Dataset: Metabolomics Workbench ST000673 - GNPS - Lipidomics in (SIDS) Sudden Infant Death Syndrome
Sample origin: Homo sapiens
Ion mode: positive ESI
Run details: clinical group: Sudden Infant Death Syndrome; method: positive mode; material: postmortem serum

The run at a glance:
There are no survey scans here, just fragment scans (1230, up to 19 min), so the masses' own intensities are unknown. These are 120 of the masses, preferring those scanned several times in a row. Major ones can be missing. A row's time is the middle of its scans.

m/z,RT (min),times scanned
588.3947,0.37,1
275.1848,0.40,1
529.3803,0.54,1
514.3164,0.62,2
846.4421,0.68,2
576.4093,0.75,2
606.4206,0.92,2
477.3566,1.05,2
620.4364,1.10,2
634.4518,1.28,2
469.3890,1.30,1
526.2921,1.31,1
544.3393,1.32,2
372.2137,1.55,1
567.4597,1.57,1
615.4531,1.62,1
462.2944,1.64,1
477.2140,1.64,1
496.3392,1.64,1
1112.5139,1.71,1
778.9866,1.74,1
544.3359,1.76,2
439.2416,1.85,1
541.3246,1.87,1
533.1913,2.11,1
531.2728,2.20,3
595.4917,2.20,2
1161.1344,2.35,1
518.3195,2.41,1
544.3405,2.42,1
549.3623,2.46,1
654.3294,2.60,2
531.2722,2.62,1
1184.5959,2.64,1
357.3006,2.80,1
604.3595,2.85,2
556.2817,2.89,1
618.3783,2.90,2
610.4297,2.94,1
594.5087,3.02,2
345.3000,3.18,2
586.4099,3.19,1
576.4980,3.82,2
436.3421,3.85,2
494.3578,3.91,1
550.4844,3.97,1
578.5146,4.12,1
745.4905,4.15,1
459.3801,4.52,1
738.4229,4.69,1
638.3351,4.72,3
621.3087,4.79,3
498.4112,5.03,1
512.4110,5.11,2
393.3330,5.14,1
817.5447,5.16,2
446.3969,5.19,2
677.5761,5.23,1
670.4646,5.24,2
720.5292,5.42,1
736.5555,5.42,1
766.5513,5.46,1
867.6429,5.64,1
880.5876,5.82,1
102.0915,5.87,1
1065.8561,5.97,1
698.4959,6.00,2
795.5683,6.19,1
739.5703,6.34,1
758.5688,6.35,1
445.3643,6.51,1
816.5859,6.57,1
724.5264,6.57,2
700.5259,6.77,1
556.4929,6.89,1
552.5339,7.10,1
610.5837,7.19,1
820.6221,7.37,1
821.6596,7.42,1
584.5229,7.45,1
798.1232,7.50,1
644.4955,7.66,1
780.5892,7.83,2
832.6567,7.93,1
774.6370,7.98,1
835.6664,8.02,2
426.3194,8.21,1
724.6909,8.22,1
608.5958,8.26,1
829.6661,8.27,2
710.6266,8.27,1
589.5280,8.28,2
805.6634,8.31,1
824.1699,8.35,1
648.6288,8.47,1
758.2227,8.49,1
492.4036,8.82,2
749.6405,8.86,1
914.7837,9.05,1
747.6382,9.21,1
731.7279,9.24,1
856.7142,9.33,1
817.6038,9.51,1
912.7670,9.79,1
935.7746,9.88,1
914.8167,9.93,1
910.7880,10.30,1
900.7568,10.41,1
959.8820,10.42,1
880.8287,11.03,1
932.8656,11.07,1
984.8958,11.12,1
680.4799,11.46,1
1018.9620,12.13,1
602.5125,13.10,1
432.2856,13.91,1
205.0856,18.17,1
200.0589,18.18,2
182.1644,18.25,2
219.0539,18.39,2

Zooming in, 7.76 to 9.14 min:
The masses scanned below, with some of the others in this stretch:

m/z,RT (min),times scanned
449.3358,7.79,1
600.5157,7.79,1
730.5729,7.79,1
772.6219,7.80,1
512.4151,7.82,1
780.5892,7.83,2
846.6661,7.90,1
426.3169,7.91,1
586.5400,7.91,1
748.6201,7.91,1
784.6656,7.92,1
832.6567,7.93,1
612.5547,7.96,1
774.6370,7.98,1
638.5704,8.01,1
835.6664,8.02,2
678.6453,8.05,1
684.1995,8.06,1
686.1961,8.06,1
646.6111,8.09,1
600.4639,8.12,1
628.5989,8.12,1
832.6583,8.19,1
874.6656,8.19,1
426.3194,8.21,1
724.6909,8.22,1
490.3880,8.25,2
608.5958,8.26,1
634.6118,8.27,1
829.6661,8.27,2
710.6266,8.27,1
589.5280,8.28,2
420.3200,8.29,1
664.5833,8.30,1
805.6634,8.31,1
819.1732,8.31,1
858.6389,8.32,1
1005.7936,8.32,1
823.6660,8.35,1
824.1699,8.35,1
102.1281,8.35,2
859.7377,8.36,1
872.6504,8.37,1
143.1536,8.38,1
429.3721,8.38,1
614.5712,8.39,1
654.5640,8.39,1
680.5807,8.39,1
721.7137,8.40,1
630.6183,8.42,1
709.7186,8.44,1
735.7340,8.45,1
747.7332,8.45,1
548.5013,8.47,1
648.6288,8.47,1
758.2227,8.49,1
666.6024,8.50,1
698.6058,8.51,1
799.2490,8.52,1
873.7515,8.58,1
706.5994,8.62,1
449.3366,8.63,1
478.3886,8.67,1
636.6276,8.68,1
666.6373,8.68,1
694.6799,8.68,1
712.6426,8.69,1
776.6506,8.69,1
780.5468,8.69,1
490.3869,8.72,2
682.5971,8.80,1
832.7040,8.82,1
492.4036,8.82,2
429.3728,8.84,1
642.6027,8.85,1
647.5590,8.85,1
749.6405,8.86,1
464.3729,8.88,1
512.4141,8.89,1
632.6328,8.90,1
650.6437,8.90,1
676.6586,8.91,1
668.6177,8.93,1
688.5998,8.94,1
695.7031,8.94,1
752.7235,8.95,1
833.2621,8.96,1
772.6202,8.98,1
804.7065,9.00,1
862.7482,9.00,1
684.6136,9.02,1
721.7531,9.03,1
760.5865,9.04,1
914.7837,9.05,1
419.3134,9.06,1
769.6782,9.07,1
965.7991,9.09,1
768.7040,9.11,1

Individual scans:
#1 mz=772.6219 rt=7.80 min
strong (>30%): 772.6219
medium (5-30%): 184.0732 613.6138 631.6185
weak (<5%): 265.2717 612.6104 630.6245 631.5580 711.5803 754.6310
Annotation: Lipid: PC O-36:2 (C44H86NO7P, [M+H]+).
Fragment ions:
- 772.6219: C44H87NO7P+ precursor
- 613.6138: C39H81O4+ (C5H6NO3P lost)
- 184.0732: C5H15NO4P+

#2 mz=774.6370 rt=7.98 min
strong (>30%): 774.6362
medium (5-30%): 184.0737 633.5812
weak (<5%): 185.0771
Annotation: [M+H]+ of PC O-36:1, C44H88NO7P. (p = 0.98).
Fragment ions:
- 774.6362: C44H89NO7P+ precursor
- 633.5812: C41H77O4+
- 184.0737: C5H15NO4P+

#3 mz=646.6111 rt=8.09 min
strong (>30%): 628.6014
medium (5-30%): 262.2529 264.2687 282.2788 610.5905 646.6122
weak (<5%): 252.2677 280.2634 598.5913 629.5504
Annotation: Composition C42H80NO3+; not identified further. (p = 0.99). Class: Sphingolipids.
Fragment ions:
- 646.6122: C42H80NO3+ precursor
- 628.6014: C42H78NO2+ (H2O lost)
- 610.5905: C42H76NO+ (2 H2O lost)
- 282.2788: C18H36NO+
- 264.2687: C18H34N+
- 262.2529: C18H32N+

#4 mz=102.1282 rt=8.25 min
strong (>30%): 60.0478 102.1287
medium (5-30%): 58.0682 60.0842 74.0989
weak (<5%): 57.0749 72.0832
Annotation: Tentative composition C6H16N+.

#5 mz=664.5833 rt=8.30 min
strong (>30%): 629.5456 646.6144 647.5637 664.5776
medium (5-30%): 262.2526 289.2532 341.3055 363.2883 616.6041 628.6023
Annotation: Fragments are those of a diacylglycerol. Mass fits DG 18:0_20:3, C41H74O5, as [M+NH4]+.
Fragment ions:
- 647.5637: C41H75O5+ (NH3 lost)
- 363.2883: C23H39O3+
- 341.3055: C21H41O3+
- 289.2532: C20H33O+
- 262.2526: C18H32N+

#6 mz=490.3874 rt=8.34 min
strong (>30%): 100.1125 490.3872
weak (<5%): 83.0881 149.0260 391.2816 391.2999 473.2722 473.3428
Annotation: Ion C30H52NO4+, likely [M+H]+ of C30H51NO4; structure open. (p = 0.87).
Fragment ions:
- 490.3872: C30H52NO4+ precursor
- 100.1125: C6H14N+

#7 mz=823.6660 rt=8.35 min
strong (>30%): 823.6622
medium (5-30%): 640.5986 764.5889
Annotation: [M+Na]+ of SM 41:1;O2, C46H93N2O6P. (p = 0.95).
Fragment ions:
- 823.6622: C46H93N2NaO6P+ precursor
- 764.5889: C43H84NNaO6P+ (C3H9N lost)

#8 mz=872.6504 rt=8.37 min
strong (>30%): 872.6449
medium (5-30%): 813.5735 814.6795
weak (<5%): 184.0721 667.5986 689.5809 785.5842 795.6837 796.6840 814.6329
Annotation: [M+Na]+ of PC O-42:5, C50H92NO7P. (p = 0.92).
Fragment ions:
- 872.6449: C50H92NNaO7P+ precursor
- 813.5735: C47H83NaO7P+ (C3H9N lost)

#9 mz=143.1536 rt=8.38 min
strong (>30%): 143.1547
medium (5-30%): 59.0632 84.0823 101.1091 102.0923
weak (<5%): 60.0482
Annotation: Tentative composition C8H19N2+. The call may need more than this one scan.

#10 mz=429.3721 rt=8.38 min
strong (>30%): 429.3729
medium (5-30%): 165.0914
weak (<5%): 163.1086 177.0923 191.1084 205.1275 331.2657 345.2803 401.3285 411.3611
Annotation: Composition C29H49O2+; not identified further. A better scan would help confirm this. (p = 0.97).
Fragment ions:
- 429.3729: C29H49O2+ precursor
- 411.3611: C29H47O+ (H2O lost)
- 345.2803: C23H37O2+ (C6H12 lost)
- 165.0914: C10H13O2+

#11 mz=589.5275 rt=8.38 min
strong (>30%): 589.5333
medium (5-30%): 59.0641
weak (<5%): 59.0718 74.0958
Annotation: Tentative composition C37H69N2O3+. Another ion of the same compound would help confirm this.

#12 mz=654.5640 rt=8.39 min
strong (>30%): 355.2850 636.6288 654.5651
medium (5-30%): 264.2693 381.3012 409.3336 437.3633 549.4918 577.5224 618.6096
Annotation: Tentative composition C39H76NO6+. (p = 0.83). Class: Glycerolipids.
Fragment ions:
- 654.5651: C39H76NO6+ precursor
- 577.5224: C37H69O4+ (C2H7NO2 lost)
- 549.4918: C38H63NO+•
- 437.3633: C27H49O4+
- 409.3336: C25H45O4+
- 381.3012: C23H41O4+
- 355.2850: C21H39O4+
- 264.2693: C18H34N+

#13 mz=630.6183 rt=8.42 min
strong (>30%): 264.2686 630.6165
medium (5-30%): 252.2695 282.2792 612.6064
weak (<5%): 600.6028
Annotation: Composition C42H80NO2+; not identified further. (p = 1.00). Class: Sphingolipids.
Fragment ions:
- 630.6165: C42H80NO2+ precursor
- 612.6064: C42H78NO+ (H2O lost)
- 282.2792: C18H36NO+
- 264.2686: C18H34N+
- 252.2695: C17H34N+

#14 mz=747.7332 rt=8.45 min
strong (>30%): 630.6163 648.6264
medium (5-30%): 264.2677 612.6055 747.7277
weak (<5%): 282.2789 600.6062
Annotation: A weak lead: Cer 48:3;O2, C48H91NO3, [M+NH4]+. (p = 0.64).
Fragment ions:
- 747.7277: C48H95N2O3+ precursor
- 648.6264: C42H82NO3+ (C6H13N lost)
- 630.6163: C42H80NO2+ (C6H15NO lost)
- 264.2677: C18H34N+

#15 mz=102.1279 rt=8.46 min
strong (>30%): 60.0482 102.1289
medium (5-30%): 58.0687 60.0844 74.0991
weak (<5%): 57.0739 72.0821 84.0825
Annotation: Tentative composition C6H16N+.

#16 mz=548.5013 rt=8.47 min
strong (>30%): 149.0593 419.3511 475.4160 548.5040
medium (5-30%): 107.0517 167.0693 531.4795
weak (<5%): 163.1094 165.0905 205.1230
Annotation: [M+NH4]+ of C35H62O3; probably Irganox 1076, CCCCCCCCCCCCCCCCCCOC(=O)CCc1cc(C(C)(C)C)c(O)c(C(C)(C)C)c1 or a near isomer. (p = 0.87). Class: Fatty Acyls.
Candidates for C35H62O3 [M+NH4]+, with the chance of each:
- Irganox 1076, CCCCCCCCCCCCCCCCCCOC(=O)CCc1cc(C(C)(C)C)c(O)c(C(C)(C)C)c1 (0.39)
- octadecyl 3-(2,3-ditert-butyl-4-hydroxyphenyl)propanoate, CCCCCCCCCCCCCCCCCCOC(=O)CCc1ccc(O)c(C(C)(C)C)c1C(C)(C)C (0.03)
- other (0.58)
Fragment ions:
- 548.5040: C35H66NO3+ precursor
- 531.4795: C35H63O3+ (NH3 lost)
- 475.4160: C31H55O3+ (C4H11N lost)
- 419.3511: C27H47O3+ (C8H19N lost)
- 205.1230: C13H17O2+
- 167.0693: C9H11O3+
- 149.0593: C9H9O2+

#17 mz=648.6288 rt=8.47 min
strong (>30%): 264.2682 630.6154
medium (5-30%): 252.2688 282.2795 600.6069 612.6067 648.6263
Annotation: Cer 18:1;O2/24:1, C42H81NO3, [M+H]+; ceramide by its class-specific fragments.
Fragment ions:
- 648.6263: C42H82NO3+ precursor
- 630.6154: C42H80NO2+ (H2O lost)
- 612.6067: C42H78NO+ (2 H2O lost)
- 600.6069: C41H78NO+ (CH4O2 lost)
- 282.2795: C18H36NO+
- 264.2682: C18H34N+
- 252.2688: C17H34N+

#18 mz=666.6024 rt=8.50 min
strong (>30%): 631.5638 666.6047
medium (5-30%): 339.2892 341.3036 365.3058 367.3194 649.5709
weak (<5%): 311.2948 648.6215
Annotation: Ion C41H80NO5+, likely [M+NH4]+ of C41H76O5; structure open. (p = 0.99). Class: Glycerolipids.
Fragment ions:
- 666.6047: C41H80NO5+ precursor
- 631.5638: C41H75O4+ (H2O + NH3 lost)
- 367.3194: C23H43O3+
- 365.3058: C23H41O3+
- 341.3036: C21H41O3+
- 339.2892: C21H39O3+

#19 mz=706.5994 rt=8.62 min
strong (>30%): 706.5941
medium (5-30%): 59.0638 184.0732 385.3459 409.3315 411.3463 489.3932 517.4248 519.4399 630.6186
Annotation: The ion is best explained as C43H80NO6+.
Fragment ions:
- 706.5941: C43H80NO6+ precursor
- 519.4399: C33H59O4+ (C10H21NO2 lost)
- 517.4248: C33H57O4+ (C10H23NO2 lost)
- 489.3932: C31H53O4+
- 411.3463: C25H47O4+
- 409.3315: C25H45O4+
- 385.3459: C27H45O+

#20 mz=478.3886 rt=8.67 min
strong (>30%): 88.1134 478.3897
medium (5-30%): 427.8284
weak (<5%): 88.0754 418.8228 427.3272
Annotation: Tentative composition C29H52NO4+. A better scan would help confirm this.

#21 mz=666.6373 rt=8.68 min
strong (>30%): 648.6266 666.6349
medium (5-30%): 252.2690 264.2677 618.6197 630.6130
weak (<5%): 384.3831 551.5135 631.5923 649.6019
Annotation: [M+H]+ of Cer 42:1;O3, C42H83NO4. (p = 0.99).
Fragment ions:
- 666.6349: C42H84NO4+ precursor
- 648.6266: C42H82NO3+ (H2O lost)
- 618.6197: C41H80NO2+ (CH4O2 lost)
- 264.2677: C18H34N+
- 252.2690: C17H34N+

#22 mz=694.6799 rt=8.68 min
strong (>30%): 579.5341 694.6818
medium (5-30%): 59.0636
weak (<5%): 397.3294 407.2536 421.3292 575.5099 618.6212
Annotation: Likely inorganic or metal-containing ion. A better scan would help confirm this. (p = 0.78)

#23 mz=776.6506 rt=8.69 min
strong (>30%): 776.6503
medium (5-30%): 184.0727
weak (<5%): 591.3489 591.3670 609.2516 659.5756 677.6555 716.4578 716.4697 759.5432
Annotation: Level 3: PC O-36:0 | C44H90NO7P | [M+H]+.
Fragment ions:
- 776.6503: C44H91NO7P+ precursor
- 659.5756: C39H80O5P+ (C5H11NO2 lost)
- 184.0727: C5H15NO4P+

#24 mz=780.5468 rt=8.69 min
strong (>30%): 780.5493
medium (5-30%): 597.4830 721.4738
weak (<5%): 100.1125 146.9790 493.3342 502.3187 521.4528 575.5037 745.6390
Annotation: Tentative composition C42H80NNaO8P+. (p = 0.68). Class: Glycerophospholipids. A better scan would help confirm this.
Fragment ions:
- 780.5493: C42H80NNaO8P+ precursor
- 721.4738: C39H71NaO8P+ (C3H9N lost)
- 521.4528: C31H62NaO4+
- 100.1125: C6H14N+

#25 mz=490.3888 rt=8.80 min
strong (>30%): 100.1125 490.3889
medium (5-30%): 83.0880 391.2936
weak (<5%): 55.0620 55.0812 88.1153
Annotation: Ion C30H52NO4+, likely [M+H]+ of C30H51NO4; structure open. (p = 0.82). Class: Steroids and steroid derivatives. A better scan would help confirm this.
Fragment ions:
- 490.3889: C30H52NO4+ precursor
- 100.1125: C6H14N+

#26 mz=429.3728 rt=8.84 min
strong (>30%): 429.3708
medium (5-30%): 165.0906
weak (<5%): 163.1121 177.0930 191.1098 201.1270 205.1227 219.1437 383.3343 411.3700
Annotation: Composition C29H49O2+; not identified further. A better scan would help confirm this. (p = 0.96).
Fragment ions:
- 429.3708: C29H49O2+ precursor
- 205.1227: C13H17O2+
- 201.1270: C14H17O+
- 165.0906: C10H13O2+
- 163.1121: C11H15O+

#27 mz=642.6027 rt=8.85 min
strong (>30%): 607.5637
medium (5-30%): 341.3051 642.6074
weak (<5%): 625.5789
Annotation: Tentative composition C39H80NO5+.
Fragment ions:
- 642.6074: C39H80NO5+ precursor
- 625.5789: C39H77O5+ (NH3 lost)
- 607.5637: C39H75O4+ (H2O + NH3 lost)
- 341.3051: C21H41O3+

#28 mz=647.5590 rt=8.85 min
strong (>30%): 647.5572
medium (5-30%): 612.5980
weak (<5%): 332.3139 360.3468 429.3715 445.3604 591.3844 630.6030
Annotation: Tentative composition C39H76NaO5+.

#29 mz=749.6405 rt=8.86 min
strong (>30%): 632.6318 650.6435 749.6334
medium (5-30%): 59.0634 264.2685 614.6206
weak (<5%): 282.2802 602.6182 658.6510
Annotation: Formula candidates: C45H85N2O6+, score 0.15.

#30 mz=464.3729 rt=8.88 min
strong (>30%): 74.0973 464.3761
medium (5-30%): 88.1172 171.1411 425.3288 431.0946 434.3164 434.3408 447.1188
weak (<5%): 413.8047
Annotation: Tentative composition C28H50NO4+. (p = 0.75). Class: Steroids and steroid derivatives. A better scan would help confirm this.
Fragment ions:
- 464.3761: C28H50NO4+ precursor
- 434.3408: C27H46O4+•
- 74.0973: C4H12N+

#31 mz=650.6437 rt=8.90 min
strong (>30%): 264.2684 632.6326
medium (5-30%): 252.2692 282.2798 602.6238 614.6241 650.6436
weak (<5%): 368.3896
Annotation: Level 3: Cer 18:1;O2/24:0 | C42H83NO3 | [M+H]+.
Fragment ions:
- 650.6436: C42H84NO3+ precursor
- 632.6326: C42H82NO2+ (H2O lost)
- 614.6241: C42H80NO+ (2 H2O lost)
- 602.6238: C41H80NO+ (CH4O2 lost)
- 368.3896: C24H50NO+
- 282.2798: C18H36NO+
- 264.2684: C18H34N+
- 252.2692: C17H34N+

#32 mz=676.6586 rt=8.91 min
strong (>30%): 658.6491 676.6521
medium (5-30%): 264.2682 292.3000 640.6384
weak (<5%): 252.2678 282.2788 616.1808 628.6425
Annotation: A weak lead: Cer 44:2;O2, C44H85NO3, [M+H]+. (p = 0.58).
Fragment ions:
- 658.6491: C44H84NO2+ (H2O lost)
- 640.6384: C44H82NO+ (2 H2O lost)
- 292.3000: C20H38N+
- 282.2788: C18H36NO+
- 264.2682: C18H34N+

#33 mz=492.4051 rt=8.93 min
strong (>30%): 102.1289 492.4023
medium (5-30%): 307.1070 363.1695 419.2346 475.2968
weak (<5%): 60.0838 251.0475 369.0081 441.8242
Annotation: Tentative composition C30H54NO4+. The call may need more than this one scan.

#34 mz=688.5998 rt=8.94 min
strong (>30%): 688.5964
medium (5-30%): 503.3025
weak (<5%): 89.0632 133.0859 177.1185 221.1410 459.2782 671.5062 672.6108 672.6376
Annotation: Elutes with scan 31, and the two masses fit one molecule, C42H83NO3, as [M+H]+ there and [M+K]+ here. So this ion is probably C42H83KNO3+.

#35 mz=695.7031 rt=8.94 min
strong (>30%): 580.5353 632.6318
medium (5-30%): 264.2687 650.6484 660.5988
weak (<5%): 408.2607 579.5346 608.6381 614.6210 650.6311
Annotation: Tentative composition C44H91N2O3+. Much of the strong signal is not assigned to this ion.

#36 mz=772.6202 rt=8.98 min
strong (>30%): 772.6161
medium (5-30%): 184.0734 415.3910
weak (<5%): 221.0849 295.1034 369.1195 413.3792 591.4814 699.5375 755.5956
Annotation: ether phosphatidylcholine; PC O-36:2; C44H86NO7P; [M+H]+.
Fragment ions:
- 772.6161: C44H87NO7P+ precursor
- 755.5956: C44H84O7P+ (NH3 lost)
- 415.3910: C29H51O+
- 413.3792: C29H49O+
- 184.0734: C5H15NO4P+

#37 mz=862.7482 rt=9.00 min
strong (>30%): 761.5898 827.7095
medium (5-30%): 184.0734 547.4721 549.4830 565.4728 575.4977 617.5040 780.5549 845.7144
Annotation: Tentative composition C53H100NO7+.
Fragment ions:
- 827.7095: C53H95O6+ (H2O + NH3 lost)
- 617.5040: C38H67NO5+•
- 565.4728: C34H63NO5+•
- 547.4721: C35H63O4+

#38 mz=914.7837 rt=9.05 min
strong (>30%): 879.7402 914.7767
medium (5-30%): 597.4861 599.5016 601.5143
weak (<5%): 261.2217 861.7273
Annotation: Tentative composition C57H104NO7+.
Fragment ions:
- 914.7767: C57H104NO7+ precursor
- 879.7402: C57H99O6+ (H2O + NH3 lost)
- 599.5016: C39H67O4+
- 597.4861: C39H65O4+

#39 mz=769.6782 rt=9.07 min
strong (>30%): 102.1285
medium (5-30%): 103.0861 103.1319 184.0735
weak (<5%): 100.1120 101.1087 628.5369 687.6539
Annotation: Small ions: 103.0861 C4H11N2O+, 102.1285 C6H16N+.

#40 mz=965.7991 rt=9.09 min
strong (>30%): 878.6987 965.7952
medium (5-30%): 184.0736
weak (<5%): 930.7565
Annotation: Tentative composition C61H106NO7+.

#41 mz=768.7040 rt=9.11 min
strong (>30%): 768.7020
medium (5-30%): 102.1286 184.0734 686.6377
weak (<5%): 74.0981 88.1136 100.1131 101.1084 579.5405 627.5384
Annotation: Small ions: 102.1286 C6H16N+, 101.1084 C5H13N2+, 100.1131 C6H14N+.

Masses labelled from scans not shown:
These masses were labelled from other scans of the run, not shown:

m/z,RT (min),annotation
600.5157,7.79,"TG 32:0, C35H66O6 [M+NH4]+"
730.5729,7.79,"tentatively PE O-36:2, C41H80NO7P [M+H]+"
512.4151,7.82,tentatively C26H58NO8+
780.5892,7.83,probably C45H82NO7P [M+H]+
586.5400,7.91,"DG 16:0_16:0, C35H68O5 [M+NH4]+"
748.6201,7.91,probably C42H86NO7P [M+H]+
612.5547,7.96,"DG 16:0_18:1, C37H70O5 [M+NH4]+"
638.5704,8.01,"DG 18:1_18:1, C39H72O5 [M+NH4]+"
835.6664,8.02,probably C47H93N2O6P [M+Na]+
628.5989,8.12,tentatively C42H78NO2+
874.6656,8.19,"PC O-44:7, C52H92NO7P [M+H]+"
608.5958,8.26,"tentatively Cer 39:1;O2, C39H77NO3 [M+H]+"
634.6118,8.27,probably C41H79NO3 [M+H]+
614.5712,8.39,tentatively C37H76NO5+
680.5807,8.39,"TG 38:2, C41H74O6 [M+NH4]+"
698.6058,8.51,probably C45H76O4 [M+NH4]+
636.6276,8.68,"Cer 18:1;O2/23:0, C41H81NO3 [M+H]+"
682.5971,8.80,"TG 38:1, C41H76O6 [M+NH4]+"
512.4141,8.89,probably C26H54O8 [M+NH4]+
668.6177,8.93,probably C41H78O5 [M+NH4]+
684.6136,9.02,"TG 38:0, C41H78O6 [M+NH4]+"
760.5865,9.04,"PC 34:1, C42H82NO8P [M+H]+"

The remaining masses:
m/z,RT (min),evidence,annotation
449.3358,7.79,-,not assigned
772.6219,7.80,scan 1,"PC O-36:2, C44H86NO7P [M+H]+"
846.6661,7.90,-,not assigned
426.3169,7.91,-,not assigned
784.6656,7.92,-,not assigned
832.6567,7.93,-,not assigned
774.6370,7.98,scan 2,"PC O-36:1, C44H88NO7P [M+H]+"
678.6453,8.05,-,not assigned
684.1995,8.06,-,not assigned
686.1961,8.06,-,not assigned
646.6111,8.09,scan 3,C42H80NO3+
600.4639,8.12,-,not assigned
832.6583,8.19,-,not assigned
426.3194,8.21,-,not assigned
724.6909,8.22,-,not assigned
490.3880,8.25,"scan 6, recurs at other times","probably C30H51NO4 [M+H]+ (perhaps background, or a peak's tail)"
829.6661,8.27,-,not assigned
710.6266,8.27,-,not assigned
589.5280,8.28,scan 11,tentatively C37H69N2O3+
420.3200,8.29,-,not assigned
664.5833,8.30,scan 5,"DG 18:0_20:3, C41H74O5 [M+NH4]+"
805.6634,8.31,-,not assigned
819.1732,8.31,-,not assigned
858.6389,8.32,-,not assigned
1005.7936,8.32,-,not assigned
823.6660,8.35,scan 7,"SM 41:1;O2, C46H93N2O6P [M+Na]+"
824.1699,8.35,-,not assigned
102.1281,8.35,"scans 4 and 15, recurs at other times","tentatively C6H16N+ (perhaps background, or a peak's tail)"
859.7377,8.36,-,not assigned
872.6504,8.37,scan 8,"PC O-42:5, C50H92NO7P [M+Na]+"
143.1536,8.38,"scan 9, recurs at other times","tentatively C8H19N2+ (perhaps background, or a peak's tail)"
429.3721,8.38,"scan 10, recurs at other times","probably C29H49O2+ (perhaps background, or a peak's tail)"
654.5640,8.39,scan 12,tentatively C39H76NO6+
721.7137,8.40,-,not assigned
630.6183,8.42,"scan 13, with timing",probably [M+H-H2O]+ of the molecule that gives 648.6288 (Cer 18:1;O2/24:1)
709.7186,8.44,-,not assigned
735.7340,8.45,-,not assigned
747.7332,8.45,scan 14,"tentatively Cer 48:3;O2, C48H91NO3 [M+NH4]+"
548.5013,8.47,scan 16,"likely Irganox 1076 or an isomer, C35H62O3 [M+NH4]+, usually a lab contaminant"
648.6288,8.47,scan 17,"Cer 18:1;O2/24:1, C42H81NO3 [M+H]+"
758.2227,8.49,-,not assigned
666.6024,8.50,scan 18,probably C41H76O5 [M+NH4]+
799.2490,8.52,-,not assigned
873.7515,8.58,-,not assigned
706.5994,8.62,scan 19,C43H80NO6+
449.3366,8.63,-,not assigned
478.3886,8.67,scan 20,tentatively C29H52NO4+
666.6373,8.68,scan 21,"Cer 42:1;O3, C42H83NO4 [M+H]+"
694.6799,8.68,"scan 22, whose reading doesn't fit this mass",not assigned
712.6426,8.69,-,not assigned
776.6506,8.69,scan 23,"PC O-36:0, C44H90NO7P [M+H]+"
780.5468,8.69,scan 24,tentatively C42H80NNaO8P+
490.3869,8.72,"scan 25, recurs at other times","probably C30H51NO4 [M+H]+ (perhaps background, or a peak's tail)"
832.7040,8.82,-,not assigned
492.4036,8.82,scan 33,tentatively C30H54NO4+
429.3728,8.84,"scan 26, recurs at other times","probably C29H49O2+ (perhaps background, or a peak's tail)"
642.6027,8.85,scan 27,tentatively C39H80NO5+
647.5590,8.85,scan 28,tentatively C39H76NaO5+
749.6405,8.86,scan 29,not assigned
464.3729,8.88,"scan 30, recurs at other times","tentatively C28H50NO4+ (perhaps background, or a peak's tail)"
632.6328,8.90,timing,probably [M+H-H2O]+ of the molecule that gives 650.6437 (Cer 18:1;O2/24:0)
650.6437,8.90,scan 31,"Cer 18:1;O2/24:0, C42H83NO3 [M+H]+"
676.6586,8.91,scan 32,"tentatively Cer 44:2;O2, C44H85NO3 [M+H]+"
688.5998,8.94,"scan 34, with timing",probably [M+K]+ of the molecule that gives 650.6437 (Cer 18:1;O2/24:0)
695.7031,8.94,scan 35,tentatively C44H91N2O3+ (the spectrum may be mixed)
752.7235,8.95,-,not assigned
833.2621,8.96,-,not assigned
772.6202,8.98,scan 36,"PC O-36:2, C44H86NO7P [M+H]+"
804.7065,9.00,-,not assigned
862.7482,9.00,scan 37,tentatively C53H100NO7+
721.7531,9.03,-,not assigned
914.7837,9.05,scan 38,tentatively C57H104NO7+
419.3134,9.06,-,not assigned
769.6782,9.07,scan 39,not assigned
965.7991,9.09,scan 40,perhaps an isotope peak of C61H106NO7+
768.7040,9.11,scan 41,not assigned

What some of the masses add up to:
- At 8.47 min, 2 masses probably come from one molecule, Cer 18:1;O2/24:1 (C42H81NO3): 648.6288 [M+H]+ and 630.6183 [M+H-H2O]+.
- At 8.90 min, 3 masses probably come from one molecule, Cer 18:1;O2/24:0 (C42H83NO3): 650.6437 [M+H]+, 688.5998 [M+K]+ and 632.6328 [M+H-H2O]+.